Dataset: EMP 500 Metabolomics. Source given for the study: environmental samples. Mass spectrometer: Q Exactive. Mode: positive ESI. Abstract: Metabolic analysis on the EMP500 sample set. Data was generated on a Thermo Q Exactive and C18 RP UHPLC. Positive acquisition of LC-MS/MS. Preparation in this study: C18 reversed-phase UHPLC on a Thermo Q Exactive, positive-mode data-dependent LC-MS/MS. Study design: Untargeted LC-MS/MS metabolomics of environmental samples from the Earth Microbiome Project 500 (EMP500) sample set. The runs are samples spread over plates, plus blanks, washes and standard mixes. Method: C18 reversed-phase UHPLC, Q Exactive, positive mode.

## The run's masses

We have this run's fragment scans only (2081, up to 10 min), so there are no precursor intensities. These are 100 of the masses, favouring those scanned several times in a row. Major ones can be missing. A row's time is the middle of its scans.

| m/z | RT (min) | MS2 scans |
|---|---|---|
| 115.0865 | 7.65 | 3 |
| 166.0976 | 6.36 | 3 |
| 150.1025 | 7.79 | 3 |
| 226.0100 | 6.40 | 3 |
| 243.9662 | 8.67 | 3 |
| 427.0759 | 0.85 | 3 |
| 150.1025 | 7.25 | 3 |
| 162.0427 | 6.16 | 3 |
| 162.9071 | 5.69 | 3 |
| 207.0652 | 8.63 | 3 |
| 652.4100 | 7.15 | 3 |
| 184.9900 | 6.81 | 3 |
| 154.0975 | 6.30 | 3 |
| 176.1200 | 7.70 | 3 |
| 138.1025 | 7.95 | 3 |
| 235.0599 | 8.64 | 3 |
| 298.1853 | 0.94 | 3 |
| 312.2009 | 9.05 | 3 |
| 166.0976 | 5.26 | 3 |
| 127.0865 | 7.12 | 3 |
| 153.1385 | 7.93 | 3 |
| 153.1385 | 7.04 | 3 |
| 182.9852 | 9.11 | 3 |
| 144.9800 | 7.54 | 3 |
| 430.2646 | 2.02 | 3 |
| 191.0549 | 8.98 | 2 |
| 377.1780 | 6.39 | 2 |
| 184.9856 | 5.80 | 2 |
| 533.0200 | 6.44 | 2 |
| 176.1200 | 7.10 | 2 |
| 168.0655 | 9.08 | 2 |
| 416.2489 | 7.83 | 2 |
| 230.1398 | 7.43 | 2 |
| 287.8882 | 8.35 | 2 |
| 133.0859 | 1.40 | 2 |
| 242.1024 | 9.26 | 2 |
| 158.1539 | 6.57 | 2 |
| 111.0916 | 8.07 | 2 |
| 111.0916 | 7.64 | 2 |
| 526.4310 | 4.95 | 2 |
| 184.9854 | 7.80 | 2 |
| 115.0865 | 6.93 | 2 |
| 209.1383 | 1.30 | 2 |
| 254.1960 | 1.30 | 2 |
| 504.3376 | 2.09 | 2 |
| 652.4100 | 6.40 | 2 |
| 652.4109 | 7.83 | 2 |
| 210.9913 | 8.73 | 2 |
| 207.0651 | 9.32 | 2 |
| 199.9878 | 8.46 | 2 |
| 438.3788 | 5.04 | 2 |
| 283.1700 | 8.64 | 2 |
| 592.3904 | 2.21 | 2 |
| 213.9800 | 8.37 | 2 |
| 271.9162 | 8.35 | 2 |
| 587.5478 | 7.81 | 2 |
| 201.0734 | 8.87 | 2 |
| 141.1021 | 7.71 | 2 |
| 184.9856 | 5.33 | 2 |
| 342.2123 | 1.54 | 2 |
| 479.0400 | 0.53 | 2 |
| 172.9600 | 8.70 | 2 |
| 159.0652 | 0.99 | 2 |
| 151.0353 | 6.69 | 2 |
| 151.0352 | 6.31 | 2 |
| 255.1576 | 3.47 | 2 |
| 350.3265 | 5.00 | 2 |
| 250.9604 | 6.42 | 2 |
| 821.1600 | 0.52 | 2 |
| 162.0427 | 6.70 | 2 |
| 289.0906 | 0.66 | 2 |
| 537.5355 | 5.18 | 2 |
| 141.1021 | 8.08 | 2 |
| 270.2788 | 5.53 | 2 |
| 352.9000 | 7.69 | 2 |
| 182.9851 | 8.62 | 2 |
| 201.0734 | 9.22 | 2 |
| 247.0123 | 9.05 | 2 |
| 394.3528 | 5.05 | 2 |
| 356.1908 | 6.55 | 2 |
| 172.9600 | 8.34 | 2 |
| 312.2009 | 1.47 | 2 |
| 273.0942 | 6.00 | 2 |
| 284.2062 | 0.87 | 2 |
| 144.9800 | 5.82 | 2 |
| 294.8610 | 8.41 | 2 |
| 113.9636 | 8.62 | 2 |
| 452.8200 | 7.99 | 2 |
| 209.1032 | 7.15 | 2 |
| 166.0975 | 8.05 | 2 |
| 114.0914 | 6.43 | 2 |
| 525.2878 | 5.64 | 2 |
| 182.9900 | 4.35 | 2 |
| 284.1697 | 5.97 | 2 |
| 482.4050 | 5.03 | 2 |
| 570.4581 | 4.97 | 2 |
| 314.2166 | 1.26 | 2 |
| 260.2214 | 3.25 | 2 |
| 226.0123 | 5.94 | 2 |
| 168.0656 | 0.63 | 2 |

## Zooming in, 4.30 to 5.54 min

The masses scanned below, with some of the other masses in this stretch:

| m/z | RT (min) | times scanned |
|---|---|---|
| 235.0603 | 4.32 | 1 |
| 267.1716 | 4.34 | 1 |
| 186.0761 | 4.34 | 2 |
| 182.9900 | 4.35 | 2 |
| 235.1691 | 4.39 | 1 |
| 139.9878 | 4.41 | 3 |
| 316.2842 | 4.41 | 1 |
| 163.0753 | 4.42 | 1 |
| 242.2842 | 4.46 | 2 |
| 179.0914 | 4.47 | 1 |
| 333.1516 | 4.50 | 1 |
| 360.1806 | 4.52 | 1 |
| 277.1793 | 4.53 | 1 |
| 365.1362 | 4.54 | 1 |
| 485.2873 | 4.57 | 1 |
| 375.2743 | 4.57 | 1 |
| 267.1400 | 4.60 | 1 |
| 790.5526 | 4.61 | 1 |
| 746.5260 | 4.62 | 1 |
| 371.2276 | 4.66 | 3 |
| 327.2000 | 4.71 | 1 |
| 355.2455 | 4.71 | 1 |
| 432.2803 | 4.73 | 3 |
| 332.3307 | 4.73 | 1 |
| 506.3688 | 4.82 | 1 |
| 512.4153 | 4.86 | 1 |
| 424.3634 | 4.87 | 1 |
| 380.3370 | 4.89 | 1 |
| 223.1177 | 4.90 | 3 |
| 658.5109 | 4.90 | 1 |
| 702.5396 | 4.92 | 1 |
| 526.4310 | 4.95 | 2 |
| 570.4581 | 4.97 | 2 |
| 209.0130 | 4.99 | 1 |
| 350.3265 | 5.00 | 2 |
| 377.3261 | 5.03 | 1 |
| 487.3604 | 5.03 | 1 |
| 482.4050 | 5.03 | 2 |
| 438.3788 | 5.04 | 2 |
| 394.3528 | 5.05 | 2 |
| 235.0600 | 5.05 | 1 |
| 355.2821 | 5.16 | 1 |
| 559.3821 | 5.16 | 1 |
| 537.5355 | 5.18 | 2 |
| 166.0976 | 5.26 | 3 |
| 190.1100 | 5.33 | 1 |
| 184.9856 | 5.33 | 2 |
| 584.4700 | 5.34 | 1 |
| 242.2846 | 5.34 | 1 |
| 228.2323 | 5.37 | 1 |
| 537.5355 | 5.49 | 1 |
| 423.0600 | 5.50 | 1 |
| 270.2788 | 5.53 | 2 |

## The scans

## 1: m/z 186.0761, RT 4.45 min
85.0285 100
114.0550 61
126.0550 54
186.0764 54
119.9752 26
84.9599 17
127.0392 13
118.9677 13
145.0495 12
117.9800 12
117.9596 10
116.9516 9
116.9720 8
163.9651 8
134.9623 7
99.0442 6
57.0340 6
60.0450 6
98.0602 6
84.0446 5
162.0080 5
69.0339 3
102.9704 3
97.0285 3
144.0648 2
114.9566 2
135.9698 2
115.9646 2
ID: Precursor loses C2H4O2 to 126.0550. Ranked ion formulas (unconfirmed): C8H12NO4+ 0.83. The first would be C8H11NO4 as [M+H]+. Under C8H12NO4+: assigned ions: 145.0495 C6H9O4+, 127.0392 C6H7O3+, 126.0550 C6H8NO2+, 114.0550 C5H8NO2+, 99.0442 C5H7O2+, 98.0602 C5H8NO+, 85.0285 C4H5O2+, 84.0446 C4H6NO+, 60.0450 C2H6NO+, 57.0340 C3H5O+. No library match.

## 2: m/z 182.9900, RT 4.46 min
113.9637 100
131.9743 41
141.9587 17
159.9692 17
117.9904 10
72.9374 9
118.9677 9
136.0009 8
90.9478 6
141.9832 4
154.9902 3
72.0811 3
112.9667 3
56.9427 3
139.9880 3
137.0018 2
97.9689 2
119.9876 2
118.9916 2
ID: Reads as inorganic or metal-containing ion. Confidence 0.80.

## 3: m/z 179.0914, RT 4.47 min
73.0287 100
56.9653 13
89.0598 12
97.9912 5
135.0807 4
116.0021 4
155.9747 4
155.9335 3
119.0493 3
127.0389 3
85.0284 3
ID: Tentative composition C7H15O5+. Confidence 0.63.
Ranked candidates for C7H14O5 [M+H]+:
  2-[2-(2-hydroxyethoxy)ethoxy]ethyl formate, O=COCCOCCOCCO, p=40%
  not listed, p=60%
Annotated peaks:
  73.0287 C3H5O2+
  89.0598 C4H9O2+

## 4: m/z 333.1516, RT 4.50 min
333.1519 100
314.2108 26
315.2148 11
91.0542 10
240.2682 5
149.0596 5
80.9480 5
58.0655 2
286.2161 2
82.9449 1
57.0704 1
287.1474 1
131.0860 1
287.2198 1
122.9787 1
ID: Tentative composition C13H26NaO8+. Another ion of the same compound would help confirm this.

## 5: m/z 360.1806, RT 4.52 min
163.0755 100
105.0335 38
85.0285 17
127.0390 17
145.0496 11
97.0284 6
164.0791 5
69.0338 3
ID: Composition C20H26NO5+; not identified further. Confidence 0.99. Likely class: Benzene and substituted derivatives.
Annotated peaks:
  85.0285 C4H5O2+
  97.0284 C5H5O2+
  105.0335 C7H5O+
  127.0390 C6H7O3+
  145.0496 C6H9O4+
  163.0755 C10H11O2+

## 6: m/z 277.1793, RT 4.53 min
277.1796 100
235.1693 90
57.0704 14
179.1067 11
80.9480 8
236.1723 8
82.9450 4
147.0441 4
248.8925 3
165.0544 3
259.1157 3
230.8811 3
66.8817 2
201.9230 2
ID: Ion C17H25O3+, likely [M+H]+ of C17H24O3; structure open. Confidence 0.79.
Ranked candidates for C17H24O3 [M+H]+:
  (2,6-ditert-butyl-4-formylphenyl) acetate, CC(=O)Oc1c(C(C)(C)C)cc(C=O)cc1C(C)(C)C, p=26%
  (2,4-ditert-butyl-6-formylphenyl) acetate, CC(=O)Oc1c(C=O)cc(C(C)(C)C)cc1C(C)(C)C, p=5%
  (3,6-ditert-butyl-2-formylphenyl) acetate, CC(=O)Oc1c(C(C)(C)C)ccc(C(C)(C)C)c1C=O, p=3%
  CC(=O)OC=C1C=C(C(C)(C)C)C(=O)C(C(C)(C)C)=C1, p=3%
  not listed, p=63%
Annotated peaks:
  57.0704 C4H9+
  147.0441 C9H7O2+
  179.1067 C11H15O2+
  235.1693 C15H23O2+
  277.1796 C17H25O3+ (precursor)

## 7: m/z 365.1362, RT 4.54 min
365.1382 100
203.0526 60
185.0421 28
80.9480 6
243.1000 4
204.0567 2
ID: Tentative composition C20H22NaO5+. A better scan would help confirm this.

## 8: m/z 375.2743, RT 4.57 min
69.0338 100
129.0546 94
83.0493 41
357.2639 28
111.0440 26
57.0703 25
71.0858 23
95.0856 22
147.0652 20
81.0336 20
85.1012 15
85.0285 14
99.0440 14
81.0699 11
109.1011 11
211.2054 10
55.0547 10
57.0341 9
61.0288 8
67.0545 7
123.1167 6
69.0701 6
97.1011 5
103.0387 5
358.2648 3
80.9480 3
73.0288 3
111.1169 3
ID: Composition C20H39O6+; not identified further. Confidence 1.00. Likely class: Fatty Acyls.
Annotated peaks:
  55.0547 C4H7+
  57.0341 C3H5O+
  57.0703 C4H9+
  61.0288 C2H5O2+
  67.0545 C5H7+
  69.0338 C4H5O+
  69.0701 C5H9+
  71.0858 C5H11+
  81.0336 C5H5O+
  81.0699 C6H9+
  83.0493 C5H7O+
  85.0285 C4H5O2+
  85.1012 C6H13+
  95.0856 C7H11+
  97.1011 C7H13+
  99.0440 C5H7O2+
  103.0387 C4H7O3+
  109.1011 C8H13+
  111.0440 C6H7O2+
  123.1167 C9H15+
  129.0546 C6H9O3+
  147.0652 C6H11O4+
  211.2054 C14H27O+
  357.2639 C20H37O5+

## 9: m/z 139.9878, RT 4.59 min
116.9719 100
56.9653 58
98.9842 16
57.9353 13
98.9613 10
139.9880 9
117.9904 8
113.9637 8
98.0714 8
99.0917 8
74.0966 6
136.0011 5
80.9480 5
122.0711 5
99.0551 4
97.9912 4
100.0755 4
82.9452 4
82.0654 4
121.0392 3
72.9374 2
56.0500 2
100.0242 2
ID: Reads as inorganic or metal-containing ion. Confidence 0.80.

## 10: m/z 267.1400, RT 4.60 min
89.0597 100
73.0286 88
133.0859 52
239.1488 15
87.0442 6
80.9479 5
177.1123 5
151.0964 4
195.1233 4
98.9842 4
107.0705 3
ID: Low-mass fragments fit 89.0597 C4H9O2+, 87.0442 C4H7O2+, 73.0286 C3H5O2+. Possible markers: 89.0597 (polyethylene glycol unit). No confident formula. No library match.

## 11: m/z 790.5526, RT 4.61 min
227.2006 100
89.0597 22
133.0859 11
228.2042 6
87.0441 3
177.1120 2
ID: Likely CCCCCCCCCCCC(=O)OCCOCCOCCOCCOCCOCCOCCOCCOCCOCCOCCOCCOCCO or a close isomer (C38H76O15, [M+NH4]+). Confidence 0.73. Likely class: Fatty Acyls.
Annotated peaks:
  89.0597 C4H9O2+
  227.2006 C14H27O2+

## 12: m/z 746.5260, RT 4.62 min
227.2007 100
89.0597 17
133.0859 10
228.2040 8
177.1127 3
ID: Likely CCCCCCCCCCCC(=O)OCCOCCOCCOCCOCCOCCOCCOCCOCCOCCOCCOCCO or a close isomer (C36H72O14, [M+NH4]+). Confidence 0.71. Likely class: Fatty Acyls.
Annotated peaks:
  89.0597 C4H9O2+
  227.2007 C14H27O2+

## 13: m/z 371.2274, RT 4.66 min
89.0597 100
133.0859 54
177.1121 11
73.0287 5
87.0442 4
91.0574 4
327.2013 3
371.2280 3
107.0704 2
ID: [M+H]+ of C16H34O9, probably Octaethylene glycol, OCCOCCOCCOCCOCCOCCOCCOCCO. Confidence 0.73. Likely class: Organooxygen compounds.
Ranked candidates for C16H34O9 [M+H]+:
  Octaethylene glycol, OCCOCCOCCOCCOCCOCCOCCOCCO, p=73%
  not listed, p=27%
Annotated peaks:
  73.0287 C3H5O2+
  87.0442 C4H7O2+
  89.0597 C4H9O2+
  177.1121 C8H17O4+
  371.2280 C16H35O9+ (precursor)

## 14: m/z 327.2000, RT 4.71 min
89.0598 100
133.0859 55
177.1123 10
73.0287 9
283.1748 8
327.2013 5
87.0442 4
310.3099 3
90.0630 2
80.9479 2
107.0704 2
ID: [M+H]+ of C14H30O8, probably heptaethylene glycol, OCCOCCOCCOCCOCCOCCOCCO. Confidence 0.74. Likely class: Organooxygen compounds.
Ranked candidates for C14H30O8 [M+H]+:
  heptaethylene glycol, OCCOCCOCCOCCOCCOCCOCCO, p=74%
  not listed, p=26%
Annotated peaks:
  73.0287 C3H5O2+
  89.0598 C4H9O2+
  177.1123 C8H17O4+
  283.1748 C12H27O7+
  327.2013 C14H31O8+ (precursor)

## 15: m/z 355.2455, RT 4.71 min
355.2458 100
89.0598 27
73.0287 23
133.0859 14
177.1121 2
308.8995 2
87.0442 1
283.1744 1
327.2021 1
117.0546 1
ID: Ion C18H36NaO5+, likely [M+Na]+ of C18H36O5; structure open. Another ion of the same compound would help confirm this. Confidence 0.81.
Annotated peaks:
  73.0287 C3H5O2+
  87.0442 C4H7O2+
  355.2458 C18H36NaO5+ (precursor)

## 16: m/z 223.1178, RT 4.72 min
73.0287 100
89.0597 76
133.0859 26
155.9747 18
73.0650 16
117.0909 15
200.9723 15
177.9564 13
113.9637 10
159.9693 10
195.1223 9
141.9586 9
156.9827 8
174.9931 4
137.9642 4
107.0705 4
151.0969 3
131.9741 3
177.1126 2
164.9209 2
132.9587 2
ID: Tentatively 2-[2-[2-(2-hydroxyethoxy)ethoxy]ethoxy]ethyl formate, O=COCCOCCOCCOCCO (C9H18O6, [M+H]+). Confidence 0.50. Likely class: Carboxylic acids and derivatives.
Ranked candidates for C9H18O6 [M+H]+:
  2-[2-[2-(2-hydroxyethoxy)ethoxy]ethoxy]ethyl formate, O=COCCOCCOCCOCCO, p=50%
  not listed, p=50%
Annotated peaks:
  73.0287 C3H5O2+
  73.0650 C4H9O+
  89.0597 C4H9O2+
  117.0909 C6H13O2+
  195.1223 C8H19O5+

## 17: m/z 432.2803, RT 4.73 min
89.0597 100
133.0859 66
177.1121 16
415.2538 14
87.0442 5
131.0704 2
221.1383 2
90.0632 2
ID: [M+NH4]+ of C18H38O10, probably Nonaethylene glycol, OCCOCCOCCOCCOCCOCCOCCOCCOCCO. Confidence 0.88. Likely class: Organooxygen compounds.
Ranked candidates for C18H38O10 [M+NH4]+:
  Nonaethylene glycol, OCCOCCOCCOCCOCCOCCOCCOCCOCCO, p=88%
  not listed, p=12%
Annotated peaks:
  87.0442 C4H7O2+
  89.0597 C4H9O2+
  177.1121 C8H17O4+
  415.2538 C18H39O10+

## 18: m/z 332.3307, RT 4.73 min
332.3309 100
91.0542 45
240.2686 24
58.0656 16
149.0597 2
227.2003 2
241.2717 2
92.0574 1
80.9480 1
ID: Likely Benzyl-dimethyl-tetradecylammonium, CCCCCCCCCCCCCC[N+](C)(C)Cc1ccccc1 or a close isomer (C23H42N, [M]+). Confidence 0.86. Likely class: Benzene and substituted derivatives.
Annotated peaks:
  58.0656 C3H8N+
  91.0542 C7H7+
  240.2686 C16H34N+
  332.3309 C23H42N+ (precursor)

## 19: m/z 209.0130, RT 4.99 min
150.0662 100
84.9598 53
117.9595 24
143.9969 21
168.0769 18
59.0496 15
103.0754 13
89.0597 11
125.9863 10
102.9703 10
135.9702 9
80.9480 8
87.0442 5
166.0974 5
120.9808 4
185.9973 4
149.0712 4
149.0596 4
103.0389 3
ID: Low-mass fragments fit 89.0597 C4H9O2+, 87.0442 C4H7O2+, 59.0496 C3H7O+. No confident formula. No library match.

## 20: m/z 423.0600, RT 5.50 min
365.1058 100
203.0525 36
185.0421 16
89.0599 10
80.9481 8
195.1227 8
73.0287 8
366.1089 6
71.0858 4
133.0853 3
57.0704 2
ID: Low-mass fragments fit 89.0599 C4H9O2+, 73.0287 C3H5O2+. No confident formula. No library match.

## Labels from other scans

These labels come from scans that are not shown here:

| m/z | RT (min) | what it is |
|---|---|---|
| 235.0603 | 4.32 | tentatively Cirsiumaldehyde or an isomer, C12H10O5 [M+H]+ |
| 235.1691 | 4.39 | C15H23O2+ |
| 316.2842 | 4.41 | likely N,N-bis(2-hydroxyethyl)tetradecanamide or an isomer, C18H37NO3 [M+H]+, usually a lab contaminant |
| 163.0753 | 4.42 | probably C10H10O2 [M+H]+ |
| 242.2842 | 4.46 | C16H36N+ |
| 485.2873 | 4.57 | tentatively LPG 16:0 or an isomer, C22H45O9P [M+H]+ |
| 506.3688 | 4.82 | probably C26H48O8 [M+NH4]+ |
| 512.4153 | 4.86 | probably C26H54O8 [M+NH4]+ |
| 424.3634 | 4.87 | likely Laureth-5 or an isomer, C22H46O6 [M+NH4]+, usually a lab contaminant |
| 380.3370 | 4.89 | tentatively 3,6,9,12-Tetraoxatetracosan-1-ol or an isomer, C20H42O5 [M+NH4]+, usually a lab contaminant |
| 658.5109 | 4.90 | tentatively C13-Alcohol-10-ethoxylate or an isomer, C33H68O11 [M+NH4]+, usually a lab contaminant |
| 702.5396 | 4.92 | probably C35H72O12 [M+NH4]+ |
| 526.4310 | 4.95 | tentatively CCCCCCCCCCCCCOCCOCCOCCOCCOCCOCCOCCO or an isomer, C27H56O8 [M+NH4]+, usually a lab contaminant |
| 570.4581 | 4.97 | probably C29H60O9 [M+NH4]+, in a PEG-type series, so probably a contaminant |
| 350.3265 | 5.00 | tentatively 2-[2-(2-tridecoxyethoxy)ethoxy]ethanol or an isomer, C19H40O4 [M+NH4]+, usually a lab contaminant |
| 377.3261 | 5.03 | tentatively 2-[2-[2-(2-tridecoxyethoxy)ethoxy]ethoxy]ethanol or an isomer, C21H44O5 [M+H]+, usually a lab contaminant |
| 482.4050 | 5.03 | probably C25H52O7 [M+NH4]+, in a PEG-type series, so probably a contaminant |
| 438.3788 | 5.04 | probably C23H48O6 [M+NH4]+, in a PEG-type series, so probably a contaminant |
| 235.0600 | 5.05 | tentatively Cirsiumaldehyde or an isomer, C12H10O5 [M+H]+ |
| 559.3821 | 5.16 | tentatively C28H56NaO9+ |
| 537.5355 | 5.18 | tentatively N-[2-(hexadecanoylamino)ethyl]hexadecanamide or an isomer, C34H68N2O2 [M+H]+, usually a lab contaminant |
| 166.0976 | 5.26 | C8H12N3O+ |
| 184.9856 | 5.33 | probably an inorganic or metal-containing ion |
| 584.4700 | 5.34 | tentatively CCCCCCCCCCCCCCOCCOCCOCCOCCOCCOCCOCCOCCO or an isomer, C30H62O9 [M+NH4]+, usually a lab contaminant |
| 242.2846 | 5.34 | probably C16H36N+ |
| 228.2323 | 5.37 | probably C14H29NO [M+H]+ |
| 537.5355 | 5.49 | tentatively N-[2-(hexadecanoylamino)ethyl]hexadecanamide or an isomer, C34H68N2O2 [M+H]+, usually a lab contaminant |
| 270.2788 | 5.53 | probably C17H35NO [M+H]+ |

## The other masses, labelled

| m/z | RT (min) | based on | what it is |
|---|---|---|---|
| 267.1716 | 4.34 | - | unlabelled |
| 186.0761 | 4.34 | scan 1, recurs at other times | unlabelled (perhaps background, or a peak's tail) |
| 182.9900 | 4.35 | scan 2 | probably an inorganic or metal-containing ion |
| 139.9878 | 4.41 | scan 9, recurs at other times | probably an inorganic or metal-containing ion (perhaps background, or a peak's tail) |
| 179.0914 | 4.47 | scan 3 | tentatively C7H15O5+ |
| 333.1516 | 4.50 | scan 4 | tentatively C13H26NaO8+ |
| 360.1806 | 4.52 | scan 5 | C20H26NO5+ |
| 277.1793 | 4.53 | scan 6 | probably C17H24O3 [M+H]+ |
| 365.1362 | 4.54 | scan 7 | tentatively C20H22NaO5+ |
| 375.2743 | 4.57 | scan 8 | C20H39O6+ |
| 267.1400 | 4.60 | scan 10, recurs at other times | unlabelled (perhaps background, or a peak's tail) |
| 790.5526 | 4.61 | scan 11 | likely CCCCCCCCCCCC(=O)OCCOCCOCCOCCOCCOCCOCCOCCOCCOCCOCCOCCOCCO or an isomer, C38H76O15 [M+NH4]+, usually a lab contaminant |
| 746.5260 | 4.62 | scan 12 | likely CCCCCCCCCCCC(=O)OCCOCCOCCOCCOCCOCCOCCOCCOCCOCCOCCOCCO or an isomer, C36H72O14 [M+NH4]+, usually a lab contaminant |
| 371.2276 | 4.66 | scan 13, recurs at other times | likely Octaethylene glycol, C16H34O9 [M+H]+, usually a lab contaminant (perhaps background, or a peak's tail) |
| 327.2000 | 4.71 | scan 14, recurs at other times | likely heptaethylene glycol, C14H30O8 [M+H]+, usually a lab contaminant (perhaps background, or a peak's tail) |
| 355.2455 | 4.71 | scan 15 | probably C18H36O5 [M+Na]+ |
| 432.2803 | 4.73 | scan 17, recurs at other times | likely Nonaethylene glycol, C18H38O10 [M+NH4]+, usually a lab contaminant (perhaps background, or a peak's tail) |
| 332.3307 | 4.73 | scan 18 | likely Benzyl-dimethyl-tetradecylammonium or an isomer, C23H42N [M]+, usually a lab contaminant |
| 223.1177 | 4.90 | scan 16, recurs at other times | tentatively 2-[2-[2-(2-hydroxyethoxy)ethoxy]ethoxy]ethyl formate, C9H18O6 [M+H]+, usually a lab contaminant (perhaps background, or a peak's tail) |
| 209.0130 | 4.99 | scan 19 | unlabelled |
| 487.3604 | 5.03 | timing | probably [M+Na]+ of the molecule that gives 482.4050 (C25H52O7), in a PEG-type series, so probably a contaminant |
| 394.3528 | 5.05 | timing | probably [M+NH4]+ of the molecule that gives 377.3261 (C21H44O5), usually a lab contaminant |
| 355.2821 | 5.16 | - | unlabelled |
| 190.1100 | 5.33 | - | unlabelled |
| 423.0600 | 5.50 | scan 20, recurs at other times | unlabelled (perhaps background, or a peak's tail) |

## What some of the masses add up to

- At 5.03 min, 2 masses probably come from one molecule, tentatively 2-[2-[2-(2-tridecoxyethoxy)ethoxy]ethoxy]ethanol or an isomer (C21H44O5), usually a lab contaminant: 377.3261 [M+H]+ and 394.3528 [M+NH4]+.
- At 5.03 min, 2 masses probably come from one molecule, C25H52O7, in a PEG-type series, so probably a contaminant: 482.4050 [M+NH4]+ and 487.3604 [M+Na]+.